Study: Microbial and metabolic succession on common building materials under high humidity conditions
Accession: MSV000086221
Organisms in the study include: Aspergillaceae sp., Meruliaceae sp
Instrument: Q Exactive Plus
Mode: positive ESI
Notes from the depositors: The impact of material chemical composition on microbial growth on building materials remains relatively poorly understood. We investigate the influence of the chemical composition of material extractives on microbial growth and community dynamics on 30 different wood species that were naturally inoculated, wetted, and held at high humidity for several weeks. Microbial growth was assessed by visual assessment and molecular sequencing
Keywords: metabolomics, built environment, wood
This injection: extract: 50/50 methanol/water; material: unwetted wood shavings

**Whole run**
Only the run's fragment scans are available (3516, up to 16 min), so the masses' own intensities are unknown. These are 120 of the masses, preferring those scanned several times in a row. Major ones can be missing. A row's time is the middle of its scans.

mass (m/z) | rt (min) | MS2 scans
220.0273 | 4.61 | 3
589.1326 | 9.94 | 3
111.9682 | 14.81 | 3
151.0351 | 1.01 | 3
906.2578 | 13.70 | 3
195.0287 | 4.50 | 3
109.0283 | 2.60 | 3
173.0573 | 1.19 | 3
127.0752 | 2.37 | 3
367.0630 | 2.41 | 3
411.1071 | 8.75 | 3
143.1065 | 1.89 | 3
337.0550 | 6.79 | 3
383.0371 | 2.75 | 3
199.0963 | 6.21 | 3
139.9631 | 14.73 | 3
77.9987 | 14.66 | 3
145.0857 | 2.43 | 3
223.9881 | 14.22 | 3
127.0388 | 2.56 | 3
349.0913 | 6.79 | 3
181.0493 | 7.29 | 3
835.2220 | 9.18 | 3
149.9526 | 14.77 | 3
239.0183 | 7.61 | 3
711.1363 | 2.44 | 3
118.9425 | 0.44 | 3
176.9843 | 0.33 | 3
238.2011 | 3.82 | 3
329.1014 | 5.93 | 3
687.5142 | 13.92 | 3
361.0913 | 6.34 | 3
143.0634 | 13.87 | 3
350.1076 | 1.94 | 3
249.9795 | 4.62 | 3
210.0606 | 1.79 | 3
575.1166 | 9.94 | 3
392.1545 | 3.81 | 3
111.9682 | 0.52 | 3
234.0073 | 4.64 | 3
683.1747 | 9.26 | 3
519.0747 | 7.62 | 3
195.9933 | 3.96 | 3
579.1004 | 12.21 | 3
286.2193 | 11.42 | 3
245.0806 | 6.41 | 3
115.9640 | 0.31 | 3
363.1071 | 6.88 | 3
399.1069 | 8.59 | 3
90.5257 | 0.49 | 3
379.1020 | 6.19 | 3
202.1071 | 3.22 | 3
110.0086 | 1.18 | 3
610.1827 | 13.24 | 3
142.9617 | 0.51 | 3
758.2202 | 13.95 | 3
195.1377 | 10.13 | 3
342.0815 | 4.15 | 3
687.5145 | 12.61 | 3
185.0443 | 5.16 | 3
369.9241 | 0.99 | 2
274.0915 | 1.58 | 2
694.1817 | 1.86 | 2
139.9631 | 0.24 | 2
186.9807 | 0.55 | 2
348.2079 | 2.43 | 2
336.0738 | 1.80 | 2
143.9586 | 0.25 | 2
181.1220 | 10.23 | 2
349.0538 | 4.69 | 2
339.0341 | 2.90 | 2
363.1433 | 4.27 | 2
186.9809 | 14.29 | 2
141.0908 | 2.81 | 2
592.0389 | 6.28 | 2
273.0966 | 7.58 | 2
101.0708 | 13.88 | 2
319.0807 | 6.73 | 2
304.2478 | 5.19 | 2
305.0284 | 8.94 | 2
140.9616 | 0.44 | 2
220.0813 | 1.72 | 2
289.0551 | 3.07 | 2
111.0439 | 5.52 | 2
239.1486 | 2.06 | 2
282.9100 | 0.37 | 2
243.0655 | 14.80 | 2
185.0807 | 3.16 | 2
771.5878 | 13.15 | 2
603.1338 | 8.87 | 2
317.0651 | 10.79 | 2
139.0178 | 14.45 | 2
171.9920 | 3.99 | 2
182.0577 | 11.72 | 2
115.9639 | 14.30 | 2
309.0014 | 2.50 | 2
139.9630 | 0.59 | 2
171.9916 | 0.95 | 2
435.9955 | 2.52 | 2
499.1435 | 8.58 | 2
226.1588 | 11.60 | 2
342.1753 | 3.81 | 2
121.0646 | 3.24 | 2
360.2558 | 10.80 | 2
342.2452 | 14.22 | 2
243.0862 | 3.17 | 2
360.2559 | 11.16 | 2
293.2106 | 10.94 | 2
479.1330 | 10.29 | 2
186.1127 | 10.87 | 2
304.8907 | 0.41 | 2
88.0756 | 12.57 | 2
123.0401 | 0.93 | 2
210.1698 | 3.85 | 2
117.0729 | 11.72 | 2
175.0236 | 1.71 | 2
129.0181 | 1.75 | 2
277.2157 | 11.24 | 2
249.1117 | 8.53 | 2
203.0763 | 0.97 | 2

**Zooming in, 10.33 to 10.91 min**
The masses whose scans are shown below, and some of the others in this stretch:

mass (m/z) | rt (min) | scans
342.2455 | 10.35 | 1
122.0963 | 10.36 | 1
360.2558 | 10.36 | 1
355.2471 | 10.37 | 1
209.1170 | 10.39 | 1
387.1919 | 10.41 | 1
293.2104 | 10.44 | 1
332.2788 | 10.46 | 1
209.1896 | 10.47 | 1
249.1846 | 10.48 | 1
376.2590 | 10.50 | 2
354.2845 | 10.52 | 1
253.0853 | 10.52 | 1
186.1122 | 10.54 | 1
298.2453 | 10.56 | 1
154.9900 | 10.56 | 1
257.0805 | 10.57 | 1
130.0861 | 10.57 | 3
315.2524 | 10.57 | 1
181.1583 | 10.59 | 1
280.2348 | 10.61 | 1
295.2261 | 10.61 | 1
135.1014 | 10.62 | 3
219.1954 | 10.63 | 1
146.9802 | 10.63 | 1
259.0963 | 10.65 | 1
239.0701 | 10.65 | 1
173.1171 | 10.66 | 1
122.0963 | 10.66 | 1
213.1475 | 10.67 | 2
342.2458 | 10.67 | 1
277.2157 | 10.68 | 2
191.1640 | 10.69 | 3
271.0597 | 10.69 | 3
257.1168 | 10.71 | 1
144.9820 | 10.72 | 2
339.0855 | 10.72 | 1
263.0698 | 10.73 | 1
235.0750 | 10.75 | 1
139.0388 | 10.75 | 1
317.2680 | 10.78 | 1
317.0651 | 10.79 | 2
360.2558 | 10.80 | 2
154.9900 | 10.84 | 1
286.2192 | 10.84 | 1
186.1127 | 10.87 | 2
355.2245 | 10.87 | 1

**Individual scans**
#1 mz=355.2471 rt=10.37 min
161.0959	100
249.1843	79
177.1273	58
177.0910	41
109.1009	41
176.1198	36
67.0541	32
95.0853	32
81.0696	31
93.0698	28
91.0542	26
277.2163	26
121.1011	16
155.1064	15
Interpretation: Ion C20H35O5+, likely [M+H]+ of C20H34O5; structure open.
Peaks:
277.2163 C18H29O2+ (C2H6O3 lost)
249.1843 C16H25O2+
177.1273 C12H17O+
177.0910 C11H13O2+
176.1198 C12H16O+•
161.0959 C11H13O+
155.1064 C9H15O2+
121.1011 C9H13+
109.1009 C8H13+
95.0853 C7H11+
93.0698 C7H9+
91.0542 C7H7+
81.0696 C6H9+
67.0541 C5H7+

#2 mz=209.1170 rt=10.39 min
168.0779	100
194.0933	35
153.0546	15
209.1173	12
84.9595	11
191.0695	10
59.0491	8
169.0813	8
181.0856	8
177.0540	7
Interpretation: Tentatively Elemicin, C=CCc1cc(OC)c(OC)c(OC)c1 (C12H16O3, [M+H]+). Class: Phenol ethers.
Peaks:
209.1173 C12H17O3+ (precursor)
194.0933 C11H14O3+•
181.0856 C10H13O3+ (C2H4 lost)
168.0779 C9H12O3+•
153.0546 C8H9O3+ (C4H8 lost)
59.0491 C3H7O+
Possible structures for C12H16O3 [M+H]+ (probability):
Elemicin, C=CCc1cc(OC)c(OC)c(OC)c1 (50%)
gamma-Asarone, C=CCc1cc(OC)c(OC)cc1OC (27%)
something else (23%)

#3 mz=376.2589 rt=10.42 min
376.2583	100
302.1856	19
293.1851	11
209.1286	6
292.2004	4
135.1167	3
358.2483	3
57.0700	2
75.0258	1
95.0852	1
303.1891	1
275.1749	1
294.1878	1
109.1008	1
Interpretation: Likely CC(C)(C)C(=O)Nc1cc(NC(=O)C(C)(C)C)cc(NC(=O)C(C)(C)C)c1 (C21H33N3O3, [M+H]+). Class: Benzene and substituted derivatives.
Peaks:
376.2583 C21H34N3O3+ (precursor)
358.2483 C21H32N3O2+ (H2O lost)
302.1856 C17H24N3O2+ (C4H10O lost)
293.1851 C16H25N2O3+ (C5H9N lost)
292.2004 C16H26N3O2+ (piece *Nc1cc(NC(=O)C(C)(C)C)cc(NC(=O)C(C)(C)C)c1)
275.1749 C16H23N2O2+ (piece *c1cc(NC(=O)C(C)(C)C)cc(NC(=O)C(C)(C)C)c1)
209.1286 C11H17N2O2+
135.1167 C10H15+
109.1008 C8H13+
95.0852 C7H11+
57.0700 C4H9+ (piece *C(C)(C)C)
Possible structures for C21H33N3O3 [M+H]+ (probability):
CC(C)(C)C(=O)Nc1cc(NC(=O)C(C)(C)C)cc(NC(=O)C(C)(C)C)c1 (75%)
something else (25%)

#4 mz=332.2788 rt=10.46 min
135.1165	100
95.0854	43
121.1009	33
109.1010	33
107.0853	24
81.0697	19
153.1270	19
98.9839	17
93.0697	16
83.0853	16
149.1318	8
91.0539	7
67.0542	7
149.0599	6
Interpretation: Ion C18H38NO4+, likely [M+NH4]+ of C18H34O4; structure open.
Peaks:
153.1270 C10H17O+
149.1318 C11H17+
135.1165 C10H15+
121.1009 C9H13+
109.1010 C8H13+
107.0853 C8H11+
95.0854 C7H11+
93.0697 C7H9+
91.0539 C7H7+
83.0853 C6H11+
81.0697 C6H9+
67.0542 C5H7+

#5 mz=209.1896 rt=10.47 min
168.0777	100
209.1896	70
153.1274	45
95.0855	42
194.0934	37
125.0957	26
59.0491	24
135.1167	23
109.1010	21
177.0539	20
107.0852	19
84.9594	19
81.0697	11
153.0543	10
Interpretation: Ion C14H25O+, likely [M+H]+ of C14H24O; structure open.
Peaks:
209.1896 C14H25O+ (precursor)
153.1274 C10H17O+ (C4H8 lost)
135.1167 C10H15+ (C4H10O lost)
125.0957 C8H13O+ (C6H12 lost)
109.1010 C8H13+
107.0852 C8H11+
95.0855 C7H11+
81.0697 C6H9+
59.0491 C3H7O+

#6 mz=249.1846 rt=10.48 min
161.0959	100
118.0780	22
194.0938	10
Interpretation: The ion is C16H25O2+. Possibly formed in the source.
Peaks:
161.0959 C11H13O+ (C5H12O lost)
118.0780 C9H10+•

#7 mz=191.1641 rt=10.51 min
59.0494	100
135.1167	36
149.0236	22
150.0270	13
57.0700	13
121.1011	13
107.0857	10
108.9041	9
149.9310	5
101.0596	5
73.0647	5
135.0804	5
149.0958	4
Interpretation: Ion C10H23O3+, likely [M+H]+ of C10H22O3; structure open. Class: Organooxygen compounds.
Peaks:
121.1011 C9H13+
107.0857 C8H11+
101.0596 C5H9O2+
73.0647 C4H9O+
59.0494 C3H7O+
57.0700 C4H9+
Possible structures for C10H22O3 [M+H]+ (probability):
1-(1-butoxypropan-2-yloxy)propan-2-ol, CCCCOCC(C)OCC(C)O (17%)
3-(3-butoxypropoxy)propan-1-ol, CCCCOCCCOCCCO (in silico) (3%)
something else (80%)

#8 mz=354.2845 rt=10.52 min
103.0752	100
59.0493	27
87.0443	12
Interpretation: Ion C17H40NO6+, likely [M+NH4]+ of C17H36O6; structure open. Class: Organooxygen compounds.
Peaks:
103.0752 C5H11O2+
87.0443 C4H7O2+
59.0493 C3H7O+
Possible structures for C17H36O6 [M+NH4]+ (probability):
CCCCOCCOCCOCOCCOCCOCCCC (42%)
something else (58%)

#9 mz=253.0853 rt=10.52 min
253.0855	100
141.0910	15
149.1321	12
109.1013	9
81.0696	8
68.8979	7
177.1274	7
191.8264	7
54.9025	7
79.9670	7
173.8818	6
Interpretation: The ion is C16H13O3+. A better scan would help confirm this.

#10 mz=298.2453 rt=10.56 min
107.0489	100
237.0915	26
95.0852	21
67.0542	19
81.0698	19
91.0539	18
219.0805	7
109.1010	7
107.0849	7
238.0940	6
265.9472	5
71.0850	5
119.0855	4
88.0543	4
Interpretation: Ion formula probably C18H33O3+. What was isolated is the M+1 isotope of that ion.

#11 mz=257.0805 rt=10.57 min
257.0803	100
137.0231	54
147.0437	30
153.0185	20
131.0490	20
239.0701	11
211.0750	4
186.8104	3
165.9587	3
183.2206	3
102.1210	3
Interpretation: [M+H]+ of C15H12O4; a weak lead is isoliquiritigenin, O=C(C=Cc1ccc(O)cc1)c1ccc(O)cc1O or something close to it.
Peaks:
257.0803 C15H13O4+ (precursor)
239.0701 C15H11O3+ (H2O lost)
211.0750 C14H11O2+ (CH2O2 lost)
153.0185 C7H5O4+
147.0437 C9H7O2+
137.0231 C7H5O3+
131.0490 C9H7O+
Possible structures for C15H12O4 [M+H]+ (probability):
isoliquiritigenin, O=C(C=Cc1ccc(O)cc1)c1ccc(O)cc1O (32%)
O=C1C(=C2C=CC(O)=CC2)COc2cc(O)ccc21 (9%)
Liquiritigenin, O=C1CC(c2ccc(O)cc2)Oc2cc(O)ccc21 (8%)
something else (51%)

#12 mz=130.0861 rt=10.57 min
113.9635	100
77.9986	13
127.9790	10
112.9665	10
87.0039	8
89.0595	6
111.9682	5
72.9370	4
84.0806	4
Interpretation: The ion is C6H12NO2+. Much of the strong signal is not assigned to this ion.

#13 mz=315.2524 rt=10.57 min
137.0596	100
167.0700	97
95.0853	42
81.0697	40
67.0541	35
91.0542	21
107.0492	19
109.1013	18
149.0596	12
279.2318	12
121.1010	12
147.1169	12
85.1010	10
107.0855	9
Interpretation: Ion C18H35O4+, likely [M+H]+ of C18H34O4; structure open. Class: Fatty Acyls.
Peaks:
279.2318 C18H31O2+ (2 H2O lost)
147.1169 C11H15+
137.0596 C8H9O2+
121.1010 C9H13+
109.1013 C8H13+
107.0855 C8H11+
107.0492 C7H7O+
95.0853 C7H11+
91.0542 C7H7+
85.1010 C6H13+
81.0697 C6H9+
67.0541 C5H7+

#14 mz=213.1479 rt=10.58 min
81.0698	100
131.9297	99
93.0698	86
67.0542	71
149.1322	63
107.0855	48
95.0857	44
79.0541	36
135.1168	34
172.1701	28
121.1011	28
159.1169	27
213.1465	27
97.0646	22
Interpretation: The ion is C12H21O3+.
Peaks:
213.1465 C12H21O3+ (precursor)
159.1169 C12H15+ (3 H2O lost)
149.1322 C11H17+ (CH2O2 + H2O lost)
135.1168 C10H15+ (C2H6O3 lost)
121.1011 C9H13+ (C3H8O3 lost)
107.0855 C8H11+
97.0646 C6H9O+
95.0857 C7H11+
93.0698 C7H9+
81.0698 C6H9+
79.0541 C6H7+
67.0542 C5H7+
Possible structures for C12H22O4 [M+H-H2O]+ (probability):
Dodecanedioic acid, O=C(O)CCCCCCCCCCC(=O)O (13%)
something else (87%)

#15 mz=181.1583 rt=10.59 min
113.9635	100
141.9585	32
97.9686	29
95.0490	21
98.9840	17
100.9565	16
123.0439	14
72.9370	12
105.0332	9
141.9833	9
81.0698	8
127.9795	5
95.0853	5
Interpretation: The ion is C12H21O+. Another ion of the same compound would help confirm this. Much of the strong signal is not assigned to this ion.

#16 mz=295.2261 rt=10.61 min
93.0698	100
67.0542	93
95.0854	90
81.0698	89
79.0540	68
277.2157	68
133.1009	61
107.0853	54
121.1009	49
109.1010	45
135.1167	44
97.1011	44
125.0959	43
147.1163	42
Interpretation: The ion is C18H31O3+.
Peaks:
277.2157 C18H29O2+ (H2O lost)
147.1163 C11H15+
135.1167 C10H15+
133.1009 C10H13+
125.0959 C8H13O+
121.1009 C9H13+
109.1010 C8H13+
107.0853 C8H11+
97.1011 C7H13+
95.0854 C7H11+
93.0698 C7H9+
81.0698 C6H9+
79.0540 C6H7+
67.0542 C5H7+

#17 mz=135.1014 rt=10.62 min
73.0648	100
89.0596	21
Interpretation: The ion is C6H15O3+. Class: Organooxygen compounds.
Peaks:
89.0596 C4H9O2+ (C2H6O lost)
73.0648 C4H9O+ (C2H6O2 lost)

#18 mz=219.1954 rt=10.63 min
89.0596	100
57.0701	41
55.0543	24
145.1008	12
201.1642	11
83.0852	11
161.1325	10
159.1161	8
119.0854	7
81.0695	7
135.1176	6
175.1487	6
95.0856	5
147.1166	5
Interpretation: Ion C12H27O3+, likely [M+H]+ of C12H26O3; structure open. Class: Organooxygen compounds.
Peaks:
95.0856 C7H11+
83.0852 C6H11+
81.0695 C6H9+
57.0701 C4H9+
55.0543 C4H7+

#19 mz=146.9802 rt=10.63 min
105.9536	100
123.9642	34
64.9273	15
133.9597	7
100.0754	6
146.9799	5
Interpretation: Likely inorganic or metal-containing ion. A better scan would help confirm this.

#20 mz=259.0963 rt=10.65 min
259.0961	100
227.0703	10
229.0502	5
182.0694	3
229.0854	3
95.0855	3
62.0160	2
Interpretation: Tentatively Xanthoxyletin, COc1c2c(cc3oc(=O)ccc13)OC(C)(C)C=C2 (C15H14O4, [M+H]+).
Peaks:
259.0961 C15H15O4+ (precursor)
229.0854 C14H13O3+ (CH2O lost)
229.0502 C13H9O4+ (C2H6 lost)
227.0703 C14H11O3+ (CH4O lost)
95.0855 C7H11+
Possible structures for C15H14O4 [M+H]+ (probability):
Xanthoxyletin, COc1c2c(cc3oc(=O)ccc13)OC(C)(C)C=C2 (53%)
9-methoxy-8,8-dimethylpyrano[2,3-f]chromen-2-one, COC1=Cc2c(ccc3ccc(=O)oc23)OC1(C)C (4%)
something else (43%)

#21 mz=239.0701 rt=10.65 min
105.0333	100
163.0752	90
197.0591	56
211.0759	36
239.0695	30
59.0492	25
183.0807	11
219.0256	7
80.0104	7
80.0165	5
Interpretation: The ion is C15H11O3+.
Peaks:
239.0695 C15H11O3+ (precursor)
211.0759 C14H11O2+ (CO lost)
197.0591 C13H9O2+ (C2H2O lost)
183.0807 C13H11O+ (C2O2 lost)
105.0333 C7H5O+

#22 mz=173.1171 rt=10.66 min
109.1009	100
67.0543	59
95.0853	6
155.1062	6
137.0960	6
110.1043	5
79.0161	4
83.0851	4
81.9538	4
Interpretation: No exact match. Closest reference: FA 9:2 ([M+H]+ 155.1067), shifted by +18.0106 (+H2O). Ion formula C9H17O3+. The link is tentative.
Peaks:
155.1062 C9H15O2+ (H2O lost)
137.0960 C9H13O+ (2 H2O lost)
109.1009 C8H13+ (CH2O2 + H2O lost)
95.0853 C7H11+ (C2H6O3 lost)
83.0851 C6H11+ (C3H6O3 lost)
67.0543 C5H7+

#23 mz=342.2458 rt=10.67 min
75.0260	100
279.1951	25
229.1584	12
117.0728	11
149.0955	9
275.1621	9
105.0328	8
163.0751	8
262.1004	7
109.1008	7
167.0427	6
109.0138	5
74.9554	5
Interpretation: By mass alone: 109.1008 C8H13+. Tentative formulas, best first: C19H36NO2S+ 0.28.

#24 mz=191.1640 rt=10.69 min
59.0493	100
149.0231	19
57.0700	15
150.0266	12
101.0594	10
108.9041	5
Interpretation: Ion C10H23O3+, likely [M+H]+ of C10H22O3; structure open. Class: Organooxygen compounds.
Peaks:
101.0594 C5H9O2+
59.0493 C3H7O+
57.0700 C4H9+
Possible structures for C10H22O3 [M+H]+ (probability):
1-(1-butoxypropan-2-yloxy)propan-2-ol, CCCCOCC(C)OCC(C)O (17%)
3-(3-butoxypropoxy)propan-1-ol, CCCCOCCCOCCCO (in silico) (3%)
something else (80%)

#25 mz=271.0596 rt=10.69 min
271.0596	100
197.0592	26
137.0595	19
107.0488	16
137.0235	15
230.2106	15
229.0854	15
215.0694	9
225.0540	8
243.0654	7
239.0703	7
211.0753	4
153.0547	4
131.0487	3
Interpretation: The ion is C15H11O5+. Class: Aurone flavonoids.
Peaks:
271.0596 C15H11O5+ (precursor)
243.0654 C14H11O4+ (CO lost)
225.0540 C14H9O3+ (CH2O2 lost)
215.0694 C13H11O3+ (C2O2 lost)
197.0592 C13H9O2+ (C2H2O3 lost)
137.0235 C7H5O3+
131.0487 C9H7O+
107.0488 C7H7O+

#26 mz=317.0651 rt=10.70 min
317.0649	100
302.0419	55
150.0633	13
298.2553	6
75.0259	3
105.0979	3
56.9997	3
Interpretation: The ion is C16H13O7+. Class: Flavonoids.
Peaks:
317.0649 C16H13O7+ (precursor)
302.0419 C15H10O7+•

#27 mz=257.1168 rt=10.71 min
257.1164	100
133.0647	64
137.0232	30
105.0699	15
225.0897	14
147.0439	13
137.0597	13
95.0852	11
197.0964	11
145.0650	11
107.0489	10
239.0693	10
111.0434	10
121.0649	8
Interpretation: The ion is C16H17O3+.
Peaks:
257.1164 C16H17O3+ (precursor)
225.0897 C15H13O2+ (CH4O lost)
197.0964 C14H13O+ (C2H4O2 lost)
147.0439 C9H7O2+
145.0650 C10H9O+
137.0597 C8H9O2+
137.0232 C7H5O3+
133.0647 C9H9O+
121.0649 C8H9O+
111.0434 C6H7O2+
107.0489 C7H7O+
105.0699 C8H9+
95.0852 C7H11+

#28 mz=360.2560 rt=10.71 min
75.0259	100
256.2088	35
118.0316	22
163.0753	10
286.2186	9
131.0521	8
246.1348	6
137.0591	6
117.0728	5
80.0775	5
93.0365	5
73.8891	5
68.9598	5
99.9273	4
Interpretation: Formula C19H37NO3S ([M+H]+), rings plus double bonds: 2. No structure assigned.
Peaks:
286.2186 C16H32NOS+ (C3H6O2 lost)
256.2088 C15H30NS+
163.0753 C10H11O2+
137.0591 C8H9O2+
131.0521 C6H11OS+
118.0316 C4H8NOS+
117.0728 C6H13S+
93.0365 C3H9OS+
75.0259 C3H7S+

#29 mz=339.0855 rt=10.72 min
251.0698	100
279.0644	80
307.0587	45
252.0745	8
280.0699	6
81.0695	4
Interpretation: Ion C19H15O6+, likely [M+H]+ of C19H14O6; structure open.
Peaks:
307.0587 C18H11O5+ (CH4O lost)
279.0644 C17H11O4+ (C2H4O2 lost)
251.0698 C16H11O3+ (C3H4O3 lost)
Possible structures for C19H14O6 [M+H]+ (probability):
COC1(Cc2ccc3c(c2)OCO3)Oc2c(ccc3occc23)C1=O (15%)
COC(=O)C(=C1OC(=O)C(c2ccc(O)cc2)=C1O)c1ccccc1 (3%)
something else (82%)

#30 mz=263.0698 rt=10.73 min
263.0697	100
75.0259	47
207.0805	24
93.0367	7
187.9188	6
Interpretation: The ion is C17H11O3+. A better scan would help confirm this.

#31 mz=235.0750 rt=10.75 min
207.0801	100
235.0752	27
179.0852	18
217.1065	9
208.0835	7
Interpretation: Ion C16H11O2+, likely [M+H]+ of C16H10O2; structure open.
Peaks:
235.0752 C16H11O2+ (precursor)
207.0801 C15H11O+ (CO lost)
179.0852 C14H11+ (C2O2 lost)
Possible structures for C16H10O2 [M+H]+ (probability):
anthracene-9,10-dialdehyde, O=Cc1c2ccccc2c(C=O)c2ccccc12 (23%)
3H-phenanthro[9,10-b]furan-2-one, O=C1Cc2c(c3ccccc3c3ccccc23)O1 (10%)
phenanthrene-3,6-dicarbaldehyde, O=Cc1ccc2ccc3ccc(C=O)cc3c2c1 (5%)
phenanthrene-2,7-dicarbaldehyde, O=Cc1ccc2c(ccc3cc(C=O)ccc32)c1 (3%)
something else (59%)

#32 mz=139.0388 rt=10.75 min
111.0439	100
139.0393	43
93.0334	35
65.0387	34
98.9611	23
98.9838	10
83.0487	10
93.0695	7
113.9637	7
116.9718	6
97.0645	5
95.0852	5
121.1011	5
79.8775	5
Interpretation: Tentatively 3,4-Dihydroxybenzaldehyde, O=Cc1ccc(O)c(O)c1 (C7H6O3, [M+H]+).
Peaks:
139.0393 C7H7O3+ (precursor)
111.0439 C6H7O2+ (CO lost)
93.0334 C6H5O+ (CH2O2 lost)
83.0487 C5H7O+ (C2O2 lost)
65.0387 C5H5+ (C2H2O3 lost)
Possible structures for C7H6O3 [M+H]+ (probability):
3,4-Dihydroxybenzaldehyde, O=Cc1ccc(O)c(O)c1 (59%)
2,3-Dihydroxybenzaldehyde, O=Cc1cccc(O)c1O (6%)
2,5-Dihydroxybenzaldehyde, O=Cc1cc(O)ccc1O (4%)
something else (31%)

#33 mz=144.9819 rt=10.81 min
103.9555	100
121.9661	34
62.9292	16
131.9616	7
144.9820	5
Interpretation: Likely inorganic or metal-containing ion.

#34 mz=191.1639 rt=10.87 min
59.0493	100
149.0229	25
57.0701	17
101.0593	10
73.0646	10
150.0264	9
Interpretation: Ion C10H23O3+, likely [M+H]+ of C10H22O3; structure open. Class: Organooxygen compounds.
Peaks:
101.0593 C5H9O2+
73.0646 C4H9O+
59.0493 C3H7O+
57.0701 C4H9+
Possible structures for C10H22O3 [M+H]+ (probability):
1-(1-butoxypropan-2-yloxy)propan-2-ol, CCCCOCC(C)OCC(C)O (17%)
3-(3-butoxypropoxy)propan-1-ol, CCCCOCCCOCCCO (in silico) (3%)
something else (80%)

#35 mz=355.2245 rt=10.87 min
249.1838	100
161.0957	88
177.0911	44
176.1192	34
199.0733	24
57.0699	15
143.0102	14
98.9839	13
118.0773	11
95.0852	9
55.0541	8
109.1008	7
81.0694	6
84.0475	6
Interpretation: Ion C16H36O6P+, likely [M+H]+ of C16H35O6P; structure open.
Peaks:
249.1838 C16H25O2+
199.0733 C6H16O5P+
177.0911 C11H13O2+
176.1192 C12H16O+•
161.0957 C11H13O+
143.0102 C2H8O5P+
118.0773 C9H10+•
109.1008 C8H13+
98.9839 H4O4P+
95.0852 C7H11+
81.0694 C6H9+
57.0699 C4H9+
55.0541 C4H7+
Possible structures for C16H35O6P [M+H]+ (probability):
CCCCOCCOP(=O)(OCCCC)OCCOCCCC (in silico) (16%)
something else (84%)

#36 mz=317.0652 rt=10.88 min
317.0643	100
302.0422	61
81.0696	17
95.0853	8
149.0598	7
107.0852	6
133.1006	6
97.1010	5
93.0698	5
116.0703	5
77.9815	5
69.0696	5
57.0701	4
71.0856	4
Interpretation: The ion is C16H13O7+. Class: Flavonoids. A better scan would help confirm this.
Peaks:
317.0643 C16H13O7+ (precursor)
302.0422 C15H10O7+•
149.0598 C9H9O2+

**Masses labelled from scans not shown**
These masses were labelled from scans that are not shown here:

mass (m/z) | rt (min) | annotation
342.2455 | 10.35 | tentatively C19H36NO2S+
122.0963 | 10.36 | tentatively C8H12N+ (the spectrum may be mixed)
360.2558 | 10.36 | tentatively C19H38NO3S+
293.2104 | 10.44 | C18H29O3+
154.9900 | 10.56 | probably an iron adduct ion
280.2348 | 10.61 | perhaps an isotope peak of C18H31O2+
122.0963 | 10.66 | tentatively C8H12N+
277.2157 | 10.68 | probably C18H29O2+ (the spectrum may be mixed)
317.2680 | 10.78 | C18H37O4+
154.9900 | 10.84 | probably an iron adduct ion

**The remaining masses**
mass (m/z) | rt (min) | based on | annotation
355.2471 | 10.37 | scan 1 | probably C20H34O5 [M+H]+
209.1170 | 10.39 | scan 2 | tentatively Elemicin, C12H16O3 [M+H]+
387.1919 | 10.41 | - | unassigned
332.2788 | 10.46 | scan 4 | probably C18H34O4 [M+NH4]+
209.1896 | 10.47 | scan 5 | probably C14H24O [M+H]+
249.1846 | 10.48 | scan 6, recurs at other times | C16H25O2+ (perhaps background, or a peak's tail)
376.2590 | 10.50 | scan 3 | likely CC(C)(C)C(=O)Nc1cc(NC(=O)C(C)(C)C)cc(NC(=O)C(C)(C)C)c1, C21H33N3O3 [M+H]+, usually a lab contaminant
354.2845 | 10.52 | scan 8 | probably C17H36O6 [M+NH4]+
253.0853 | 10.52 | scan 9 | probably C16H13O3+
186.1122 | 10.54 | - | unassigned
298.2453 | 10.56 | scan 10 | perhaps an isotope peak of C18H33O3+
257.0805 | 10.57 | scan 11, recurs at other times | tentatively isoliquiritigenin or an isomer, C15H12O4 [M+H]+ (perhaps background, or a peak's tail)
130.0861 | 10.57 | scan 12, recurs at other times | probably C6H12NO2+ (the spectrum may be mixed) (perhaps background, or a peak's tail)
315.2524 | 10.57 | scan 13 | probably C18H34O4 [M+H]+
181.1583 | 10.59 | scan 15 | probably C12H21O+ (the spectrum may be mixed)
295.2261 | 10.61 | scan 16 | C18H31O3+
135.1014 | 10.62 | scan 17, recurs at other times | C6H15O3+ (perhaps background, or a peak's tail)
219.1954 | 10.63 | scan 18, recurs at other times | probably C12H26O3 [M+H]+ (perhaps background, or a peak's tail)
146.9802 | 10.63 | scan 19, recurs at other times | probably an inorganic or metal-containing ion (perhaps background, or a peak's tail)
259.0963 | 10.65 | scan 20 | tentatively Xanthoxyletin, C15H14O4 [M+H]+
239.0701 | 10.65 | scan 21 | C15H11O3+
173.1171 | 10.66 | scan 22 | C9H17O3+
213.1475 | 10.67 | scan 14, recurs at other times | C12H21O3+ (perhaps background, or a peak's tail)
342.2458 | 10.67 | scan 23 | unassigned
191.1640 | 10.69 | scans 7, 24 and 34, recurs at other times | probably C10H22O3 [M+H]+ (perhaps background, or a peak's tail)
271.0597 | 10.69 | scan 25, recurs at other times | C15H11O5+ (perhaps background, or a peak's tail)
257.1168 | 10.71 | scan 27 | C16H17O3+
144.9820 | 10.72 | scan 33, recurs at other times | probably an inorganic or metal-containing ion (perhaps background, or a peak's tail)
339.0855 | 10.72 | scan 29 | probably C19H14O6 [M+H]+
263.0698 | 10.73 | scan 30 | probably C17H11O3+
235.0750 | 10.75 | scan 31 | probably C16H10O2 [M+H]+
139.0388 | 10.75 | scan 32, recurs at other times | tentatively 3,4-Dihydroxybenzaldehyde, C7H6O3 [M+H]+ (perhaps background, or a peak's tail)
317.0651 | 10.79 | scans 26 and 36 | C16H13O7+
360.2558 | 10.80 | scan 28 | probably C19H37NO3S [M+H]+
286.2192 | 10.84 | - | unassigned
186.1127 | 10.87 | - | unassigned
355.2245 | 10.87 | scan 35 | probably C16H35O6P [M+H]+